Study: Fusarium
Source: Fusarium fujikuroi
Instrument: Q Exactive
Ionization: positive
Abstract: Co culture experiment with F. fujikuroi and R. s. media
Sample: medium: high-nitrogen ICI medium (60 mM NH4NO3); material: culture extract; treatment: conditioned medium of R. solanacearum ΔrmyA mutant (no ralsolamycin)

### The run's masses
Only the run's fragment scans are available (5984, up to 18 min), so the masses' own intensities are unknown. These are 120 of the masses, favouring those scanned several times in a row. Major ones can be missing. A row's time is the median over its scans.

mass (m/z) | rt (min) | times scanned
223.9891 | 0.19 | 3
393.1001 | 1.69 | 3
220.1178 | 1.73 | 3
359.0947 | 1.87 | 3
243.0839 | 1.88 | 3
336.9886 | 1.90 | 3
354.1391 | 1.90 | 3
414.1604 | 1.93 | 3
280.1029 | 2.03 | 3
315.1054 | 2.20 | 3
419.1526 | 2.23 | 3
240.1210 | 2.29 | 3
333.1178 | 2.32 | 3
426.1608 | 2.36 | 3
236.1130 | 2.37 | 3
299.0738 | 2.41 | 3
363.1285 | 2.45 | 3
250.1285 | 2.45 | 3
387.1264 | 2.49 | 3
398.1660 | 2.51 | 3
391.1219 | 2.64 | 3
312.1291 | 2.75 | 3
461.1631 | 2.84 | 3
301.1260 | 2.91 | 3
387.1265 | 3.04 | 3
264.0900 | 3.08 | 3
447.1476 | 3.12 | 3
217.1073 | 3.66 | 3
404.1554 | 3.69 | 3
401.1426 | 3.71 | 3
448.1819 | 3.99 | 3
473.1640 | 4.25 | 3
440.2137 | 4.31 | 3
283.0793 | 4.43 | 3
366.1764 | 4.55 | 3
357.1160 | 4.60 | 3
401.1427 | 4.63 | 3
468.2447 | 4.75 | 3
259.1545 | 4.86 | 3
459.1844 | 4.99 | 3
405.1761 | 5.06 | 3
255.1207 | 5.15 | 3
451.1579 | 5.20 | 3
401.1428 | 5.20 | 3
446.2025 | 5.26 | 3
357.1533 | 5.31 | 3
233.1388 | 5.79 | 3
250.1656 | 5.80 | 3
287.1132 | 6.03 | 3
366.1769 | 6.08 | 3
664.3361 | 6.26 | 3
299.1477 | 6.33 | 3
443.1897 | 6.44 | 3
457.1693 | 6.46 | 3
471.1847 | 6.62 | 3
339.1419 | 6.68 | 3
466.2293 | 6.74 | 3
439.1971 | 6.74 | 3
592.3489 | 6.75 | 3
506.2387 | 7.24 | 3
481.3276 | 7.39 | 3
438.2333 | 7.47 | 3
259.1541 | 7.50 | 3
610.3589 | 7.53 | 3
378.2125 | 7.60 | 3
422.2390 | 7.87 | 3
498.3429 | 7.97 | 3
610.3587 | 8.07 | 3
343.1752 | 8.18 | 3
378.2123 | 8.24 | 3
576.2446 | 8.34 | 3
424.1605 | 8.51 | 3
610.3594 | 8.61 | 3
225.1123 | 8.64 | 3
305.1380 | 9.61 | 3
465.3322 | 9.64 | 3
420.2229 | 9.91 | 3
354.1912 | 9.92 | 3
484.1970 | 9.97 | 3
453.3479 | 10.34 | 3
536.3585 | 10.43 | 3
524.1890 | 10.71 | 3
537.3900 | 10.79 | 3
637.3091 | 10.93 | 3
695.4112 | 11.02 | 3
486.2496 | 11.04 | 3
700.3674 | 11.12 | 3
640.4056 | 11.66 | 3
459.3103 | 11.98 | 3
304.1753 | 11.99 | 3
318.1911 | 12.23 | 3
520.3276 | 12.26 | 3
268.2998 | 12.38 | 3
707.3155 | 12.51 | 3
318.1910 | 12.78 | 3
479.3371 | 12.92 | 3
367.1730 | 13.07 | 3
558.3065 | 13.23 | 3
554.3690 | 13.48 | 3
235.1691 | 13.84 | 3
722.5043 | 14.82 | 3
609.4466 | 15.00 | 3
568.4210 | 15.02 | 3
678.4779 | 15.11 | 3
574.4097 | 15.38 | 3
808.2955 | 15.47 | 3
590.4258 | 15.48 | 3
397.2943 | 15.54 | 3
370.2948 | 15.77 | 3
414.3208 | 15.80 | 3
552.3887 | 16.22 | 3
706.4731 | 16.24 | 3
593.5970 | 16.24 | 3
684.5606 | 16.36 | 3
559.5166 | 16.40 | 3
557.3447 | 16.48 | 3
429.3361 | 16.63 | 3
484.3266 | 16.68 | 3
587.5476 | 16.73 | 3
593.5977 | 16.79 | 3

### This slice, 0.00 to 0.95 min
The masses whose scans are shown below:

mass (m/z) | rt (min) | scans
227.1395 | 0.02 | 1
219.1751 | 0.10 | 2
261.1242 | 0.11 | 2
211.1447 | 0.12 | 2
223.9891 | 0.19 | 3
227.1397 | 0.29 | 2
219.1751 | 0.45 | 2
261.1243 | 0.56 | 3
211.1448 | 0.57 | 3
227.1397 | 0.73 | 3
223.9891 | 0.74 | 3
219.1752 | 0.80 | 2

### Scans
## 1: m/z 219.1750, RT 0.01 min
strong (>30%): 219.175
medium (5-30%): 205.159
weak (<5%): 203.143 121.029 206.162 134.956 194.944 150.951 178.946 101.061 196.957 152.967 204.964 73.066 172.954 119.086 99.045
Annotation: Tentative composition C15H23O+. Estimated probability 0.83.
Annotated peaks:
  73.066 C4H9O+
  203.143 C14H19O+ (CH4 lost)
  205.159 C14H21O+ (CH2 lost)
  219.175 precursor

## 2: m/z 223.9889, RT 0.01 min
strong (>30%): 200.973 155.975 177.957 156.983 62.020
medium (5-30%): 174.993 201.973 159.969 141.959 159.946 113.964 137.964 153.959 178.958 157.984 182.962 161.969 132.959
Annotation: Reads as inorganic or metal-containing ion. Estimated probability 0.80.

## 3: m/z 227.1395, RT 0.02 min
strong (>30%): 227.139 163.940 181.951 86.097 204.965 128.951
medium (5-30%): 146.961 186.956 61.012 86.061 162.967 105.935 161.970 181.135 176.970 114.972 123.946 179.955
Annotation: Small ions: 86.097 C5H12N+, 86.061 C4H8NO+. No formula scored well. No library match.

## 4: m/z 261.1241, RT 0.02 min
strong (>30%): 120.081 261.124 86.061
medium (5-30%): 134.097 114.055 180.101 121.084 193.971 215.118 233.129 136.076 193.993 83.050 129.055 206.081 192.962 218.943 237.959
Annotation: [M+H]+ of C14H16N2O3; a weak lead is cyclo(Phe-4-Hyp), O=C1C(Cc2ccccc2)N=C(O)C2CC(O)CN12 or something close to it. Estimated probability 0.56. Class: Carboxylic acids and derivatives.
Candidates for C14H16N2O3 [M+H]+, with the chance of each:
  cyclo(Phe-4-Hyp), O=C1C(Cc2ccccc2)N=C(O)C2CC(O)CN12 0.17
  cyclo(-L-Phe-D-6-Hyp), O=C1C(Cc2ccccc2)N=C(O)C2(O)CCCN12 0.07
  not listed 0.76
Annotated peaks:
  83.050 C5H7O+
  86.061 C4H8NO+
  114.055 C5H8NO2+
  120.081 C8H10N+
  129.055 C6H9O3+
  134.097 C9H12N+
  136.076 C8H10NO+
  206.081 C11H12NO3+ (C3H5N lost)
  215.118 C13H15N2O+ (CH2O2 lost)
  233.129 C13H17N2O2+ (CO lost)
  261.124 precursor

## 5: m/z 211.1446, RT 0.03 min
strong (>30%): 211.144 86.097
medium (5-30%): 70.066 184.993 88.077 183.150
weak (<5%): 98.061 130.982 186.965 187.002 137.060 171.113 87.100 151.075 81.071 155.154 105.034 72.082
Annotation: Ion C11H19N2O2+, likely [M+H]+ of C11H18N2O2; structure open. Estimated probability 0.96. Class: Carboxylic acids and derivatives.
Candidates for C11H18N2O2 [M+H]+, with the chance of each:
  Cyclo(proline-leucine), CC(C)CC1NC(=O)C2CCCN2C1=O 0.15
  not listed 0.85
Annotated peaks:
  70.066 C4H8N+
  72.082 C4H10N+
  81.071 C6H9+
  86.097 C5H12N+
  88.077 C4H10NO+
  98.061 C5H8NO+
  105.034 C7H5O+
  137.060 C8H9O2+ (C3H10N2 lost)
  151.075 C9H11O2+ (C2H8N2 lost)
  155.154 C9H19N2+ (C2O2 lost)
  171.113 C8H15N2O2+ (C3H4 lost)
  183.150 C10H19N2O+ (CO lost)
  211.144 precursor

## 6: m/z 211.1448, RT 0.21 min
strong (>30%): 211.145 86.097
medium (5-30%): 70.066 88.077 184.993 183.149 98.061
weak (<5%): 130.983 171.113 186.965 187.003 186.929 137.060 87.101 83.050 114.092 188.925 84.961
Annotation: Ion C11H19N2O2+, likely [M+H]+ of C11H18N2O2; structure open. Estimated probability 0.97. Class: Carboxylic acids and derivatives.
Candidates for C11H18N2O2 [M+H]+, with the chance of each:
  Cyclo(proline-leucine), CC(C)CC1NC(=O)C2CCCN2C1=O 0.15
  not listed 0.85
Annotated peaks:
  70.066 C4H8N+
  83.050 C5H7O+
  86.097 C5H12N+
  88.077 C4H10NO+
  98.061 C5H8NO+
  114.092 C6H12NO+ (C5H7NO lost)
  137.060 C8H9O2+ (C3H10N2 lost)
  171.113 C8H15N2O2+ (C3H4 lost)
  183.149 C10H19N2O+ (CO lost)
  211.145 precursor

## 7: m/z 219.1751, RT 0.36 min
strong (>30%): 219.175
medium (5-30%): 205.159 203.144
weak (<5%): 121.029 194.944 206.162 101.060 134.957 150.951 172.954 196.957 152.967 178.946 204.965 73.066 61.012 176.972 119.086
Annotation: Tentative composition C15H23O+. Estimated probability 0.83.
Annotated peaks:
  73.066 C4H9O+
  203.144 C14H19O+ (CH4 lost)
  205.159 C14H21O+ (CH2 lost)
  219.175 precursor

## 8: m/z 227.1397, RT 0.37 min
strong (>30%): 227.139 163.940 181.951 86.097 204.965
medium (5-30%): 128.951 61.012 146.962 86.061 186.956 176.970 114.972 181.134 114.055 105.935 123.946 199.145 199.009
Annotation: Ion C11H19N2O3+, likely [M+H]+ of C11H18N2O3; structure open. Some main peaks are unassigned, so the spectrum may be mixed.

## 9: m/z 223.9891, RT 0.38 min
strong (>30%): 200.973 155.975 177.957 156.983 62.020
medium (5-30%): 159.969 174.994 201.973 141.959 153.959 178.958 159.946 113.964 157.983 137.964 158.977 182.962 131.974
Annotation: Reads as inorganic or metal-containing ion. Estimated probability 0.80.

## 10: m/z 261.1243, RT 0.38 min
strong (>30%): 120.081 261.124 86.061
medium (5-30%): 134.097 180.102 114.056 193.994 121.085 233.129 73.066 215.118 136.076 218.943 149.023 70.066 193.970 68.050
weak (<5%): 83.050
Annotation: [M+H]+ of C14H16N2O3; a weak lead is cyclo(Phe-4-Hyp), O=C1C(Cc2ccccc2)N=C(O)C2CC(O)CN12 or something close to it. Estimated probability 0.56. Class: Carboxylic acids and derivatives.
Candidates for C14H16N2O3 [M+H]+, with the chance of each:
  cyclo(Phe-4-Hyp), O=C1C(Cc2ccccc2)N=C(O)C2CC(O)CN12 0.17
  cyclo(-L-Phe-D-6-Hyp), O=C1C(Cc2ccccc2)N=C(O)C2(O)CCCN12 0.07
  not listed 0.76
Annotated peaks:
  68.050 C4H6N+
  70.066 C4H8N+
  73.066 C4H9O+
  83.050 C5H7O+
  86.061 C4H8NO+
  114.056 C5H8NO2+
  120.081 C8H10N+
  134.097 C9H12N+
  136.076 C8H10NO+
  149.023 C8H5O3+
  180.102 C10H14NO2+ (C4H3NO lost)
  215.118 C13H15N2O+ (CH2O2 lost)
  233.129 C13H17N2O2+ (CO lost)
  261.124 precursor

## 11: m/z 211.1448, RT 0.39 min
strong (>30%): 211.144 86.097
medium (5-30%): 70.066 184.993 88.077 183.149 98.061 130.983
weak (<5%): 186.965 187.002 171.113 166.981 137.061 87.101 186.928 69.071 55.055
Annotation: Ion C11H19N2O2+, likely [M+H]+ of C11H18N2O2; structure open. Estimated probability 0.96. Class: Carboxylic acids and derivatives.
Candidates for C11H18N2O2 [M+H]+, with the chance of each:
  Cyclo(proline-leucine), CC(C)CC1NC(=O)C2CCCN2C1=O 0.15
  not listed 0.85
Annotated peaks:
  69.071 C5H9+
  70.066 C4H8N+
  86.097 C5H12N+
  88.077 C4H10NO+
  98.061 C5H8NO+
  137.061 C8H9O2+ (C3H10N2 lost)
  171.113 C8H15N2O2+ (C3H4 lost)
  183.149 C10H19N2O+ (CO lost)
  211.144 precursor

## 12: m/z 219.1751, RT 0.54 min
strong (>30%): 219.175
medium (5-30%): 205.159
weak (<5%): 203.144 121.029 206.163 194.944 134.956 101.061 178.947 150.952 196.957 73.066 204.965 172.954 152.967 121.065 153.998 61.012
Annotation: Tentative composition C15H23O+. Estimated probability 0.83.
Annotated peaks:
  73.066 C4H9O+
  121.065 C8H9O+ (C7H14 lost)
  203.144 C14H19O+ (CH4 lost)
  205.159 C14H21O+ (CH2 lost)
  219.175 precursor

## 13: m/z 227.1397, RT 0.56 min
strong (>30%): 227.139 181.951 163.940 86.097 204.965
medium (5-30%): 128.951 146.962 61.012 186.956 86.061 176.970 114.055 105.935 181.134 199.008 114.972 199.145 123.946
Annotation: Tentative composition C11H19N2O3+. The call may need more than this one scan. Some main peaks are unassigned, so the spectrum may be mixed.

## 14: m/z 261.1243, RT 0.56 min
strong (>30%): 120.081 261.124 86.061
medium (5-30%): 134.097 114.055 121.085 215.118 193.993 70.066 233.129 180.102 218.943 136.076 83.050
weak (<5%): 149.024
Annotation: [M+H]+ of C14H16N2O3; a weak lead is cyclo(Phe-4-Hyp), O=C1C(Cc2ccccc2)N=C(O)C2CC(O)CN12 or something close to it. Estimated probability 0.56. Class: Carboxylic acids and derivatives.
Candidates for C14H16N2O3 [M+H]+, with the chance of each:
  cyclo(Phe-4-Hyp), O=C1C(Cc2ccccc2)N=C(O)C2CC(O)CN12 0.18
  cyclo(-L-Phe-D-6-Hyp), O=C1C(Cc2ccccc2)N=C(O)C2(O)CCCN12 0.07
  not listed 0.75
Annotated peaks:
  70.066 C4H8N+
  83.050 C5H7O+
  86.061 C4H8NO+
  114.055 C5H8NO2+
  120.081 C8H10N+
  134.097 C9H12N+
  136.076 C8H10NO+
  180.102 C10H14NO2+ (C4H3NO lost)
  215.118 C13H15N2O+ (CH2O2 lost)
  233.129 C13H17N2O2+ (CO lost)
  261.124 precursor

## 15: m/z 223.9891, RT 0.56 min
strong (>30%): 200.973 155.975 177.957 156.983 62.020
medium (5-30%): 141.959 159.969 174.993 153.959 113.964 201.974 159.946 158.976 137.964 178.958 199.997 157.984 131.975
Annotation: Reads as inorganic or metal-containing ion. Estimated probability 0.80.

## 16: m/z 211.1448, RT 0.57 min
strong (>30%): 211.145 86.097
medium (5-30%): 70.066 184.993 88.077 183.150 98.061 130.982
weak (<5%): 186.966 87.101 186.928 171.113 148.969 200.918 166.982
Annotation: Ion C11H19N2O2+, likely [M+H]+ of C11H18N2O2; structure open. Estimated probability 0.97. Class: Carboxylic acids and derivatives.
Candidates for C11H18N2O2 [M+H]+, with the chance of each:
  Cyclo(proline-leucine), CC(C)CC1NC(=O)C2CCCN2C1=O 0.15
  not listed 0.85
Annotated peaks:
  70.066 C4H8N+
  86.097 C5H12N+
  88.077 C4H10NO+
  98.061 C5H8NO+
  171.113 C8H15N2O2+ (C3H4 lost)
  183.150 C10H19N2O+ (CO lost)
  211.145 precursor

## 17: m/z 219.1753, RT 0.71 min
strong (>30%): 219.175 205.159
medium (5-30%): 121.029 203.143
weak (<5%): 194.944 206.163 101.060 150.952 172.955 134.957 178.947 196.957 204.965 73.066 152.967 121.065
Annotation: Tentative composition C15H23O+. Estimated probability 0.83.
Annotated peaks:
  73.066 C4H9O+
  203.143 C14H19O+ (CH4 lost)
  205.159 C14H21O+ (CH2 lost)
  219.175 precursor

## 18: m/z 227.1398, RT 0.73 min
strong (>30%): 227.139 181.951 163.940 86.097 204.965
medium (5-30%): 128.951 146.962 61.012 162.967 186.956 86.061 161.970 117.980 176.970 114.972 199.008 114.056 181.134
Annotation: Tentative composition C11H19N2O3+. The call may need more than this one scan. Some main peaks are unassigned, so the spectrum may be mixed.

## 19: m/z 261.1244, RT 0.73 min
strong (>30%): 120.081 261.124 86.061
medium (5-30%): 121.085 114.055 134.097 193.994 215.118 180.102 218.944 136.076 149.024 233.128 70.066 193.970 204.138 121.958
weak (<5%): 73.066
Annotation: [M+H]+ of C14H16N2O3; a weak lead is cyclo(Phe-4-Hyp), O=C1C(Cc2ccccc2)N=C(O)C2CC(O)CN12 or something close to it. Estimated probability 0.56. Class: Carboxylic acids and derivatives.
Candidates for C14H16N2O3 [M+H]+, with the chance of each:
  cyclo(Phe-4-Hyp), O=C1C(Cc2ccccc2)N=C(O)C2CC(O)CN12 0.17
  cyclo(-L-Phe-D-6-Hyp), O=C1C(Cc2ccccc2)N=C(O)C2(O)CCCN12 0.07
  not listed 0.76
Annotated peaks:
  70.066 C4H8N+
  73.066 C4H9O+
  86.061 C4H8NO+
  114.055 C5H8NO2+
  120.081 C8H10N+
  134.097 C9H12N+
  136.076 C8H10NO+
  149.024 C8H5O3+
  180.102 C10H14NO2+ (C4H3NO lost)
  215.118 C13H15N2O+ (CH2O2 lost)
  233.128 C13H17N2O2+ (CO lost)
  261.124 precursor

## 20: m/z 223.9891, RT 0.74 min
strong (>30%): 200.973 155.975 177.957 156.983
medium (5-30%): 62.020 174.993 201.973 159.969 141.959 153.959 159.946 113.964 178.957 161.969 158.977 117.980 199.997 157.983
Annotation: Reads as inorganic or metal-containing ion. Estimated probability 0.80.

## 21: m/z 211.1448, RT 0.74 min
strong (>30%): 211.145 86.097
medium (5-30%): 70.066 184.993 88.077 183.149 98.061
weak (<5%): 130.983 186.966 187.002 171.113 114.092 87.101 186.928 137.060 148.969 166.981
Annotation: Ion C11H19N2O2+, likely [M+H]+ of C11H18N2O2; structure open. Estimated probability 0.97. Class: Carboxylic acids and derivatives.
Candidates for C11H18N2O2 [M+H]+, with the chance of each:
  Cyclo(proline-leucine), CC(C)CC1NC(=O)C2CCCN2C1=O 0.15
  not listed 0.85
Annotated peaks:
  70.066 C4H8N+
  86.097 C5H12N+
  88.077 C4H10NO+
  98.061 C5H8NO+
  114.092 C6H12NO+ (C5H7NO lost)
  137.060 C8H9O2+ (C3H10N2 lost)
  171.113 C8H15N2O2+ (C3H4 lost)
  183.149 C10H19N2O+ (CO lost)
  211.145 precursor

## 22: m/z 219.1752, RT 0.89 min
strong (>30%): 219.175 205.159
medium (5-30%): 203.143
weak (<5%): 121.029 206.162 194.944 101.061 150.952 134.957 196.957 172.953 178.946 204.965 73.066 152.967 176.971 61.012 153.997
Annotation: Tentative composition C15H23O+. Estimated probability 0.83.
Annotated peaks:
  73.066 C4H9O+
  203.143 C14H19O+ (CH4 lost)
  205.159 C14H21O+ (CH2 lost)
  219.175 precursor

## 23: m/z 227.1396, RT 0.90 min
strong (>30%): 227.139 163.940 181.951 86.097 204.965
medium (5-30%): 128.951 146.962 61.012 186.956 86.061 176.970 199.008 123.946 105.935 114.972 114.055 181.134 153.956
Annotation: Small ions: 114.055 C5H8NO2+, 86.097 C5H12N+, 86.061 C4H8NO+. No formula scored well. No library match.

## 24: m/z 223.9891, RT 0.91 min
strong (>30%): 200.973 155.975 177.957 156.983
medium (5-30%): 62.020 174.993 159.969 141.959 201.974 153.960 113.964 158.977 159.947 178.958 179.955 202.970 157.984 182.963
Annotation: Reads as inorganic or metal-containing ion. Estimated probability 0.80.

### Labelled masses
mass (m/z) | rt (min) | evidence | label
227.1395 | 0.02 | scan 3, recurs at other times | unlabelled (perhaps background, or a peak's tail)
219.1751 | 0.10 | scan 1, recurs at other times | tentatively C15H23O+ (perhaps background, or a peak's tail)
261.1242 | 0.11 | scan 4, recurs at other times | tentatively cyclo(Phe-4-Hyp) or an isomer, C14H16N2O3 [M+H]+ (perhaps background, or a peak's tail)
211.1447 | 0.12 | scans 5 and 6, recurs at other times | probably C11H18N2O2 [M+H]+ (perhaps background, or a peak's tail)
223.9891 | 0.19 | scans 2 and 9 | probably an inorganic or metal-containing ion
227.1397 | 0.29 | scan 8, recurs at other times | probably C11H18N2O3 [M+H]+ (the spectrum may be mixed) (perhaps background, or a peak's tail)
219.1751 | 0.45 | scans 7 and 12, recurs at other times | tentatively C15H23O+ (perhaps background, or a peak's tail)
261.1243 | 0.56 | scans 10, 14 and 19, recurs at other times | tentatively cyclo(Phe-4-Hyp) or an isomer, C14H16N2O3 [M+H]+ (perhaps background, or a peak's tail)
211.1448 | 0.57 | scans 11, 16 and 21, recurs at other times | probably C11H18N2O2 [M+H]+ (perhaps background, or a peak's tail)
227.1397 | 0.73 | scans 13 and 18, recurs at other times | tentatively C11H19N2O3+ (the spectrum may be mixed) (perhaps background, or a peak's tail)
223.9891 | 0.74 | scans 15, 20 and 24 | probably an inorganic or metal-containing ion
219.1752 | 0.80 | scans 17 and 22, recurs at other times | tentatively C15H23O+ (perhaps background, or a peak's tail)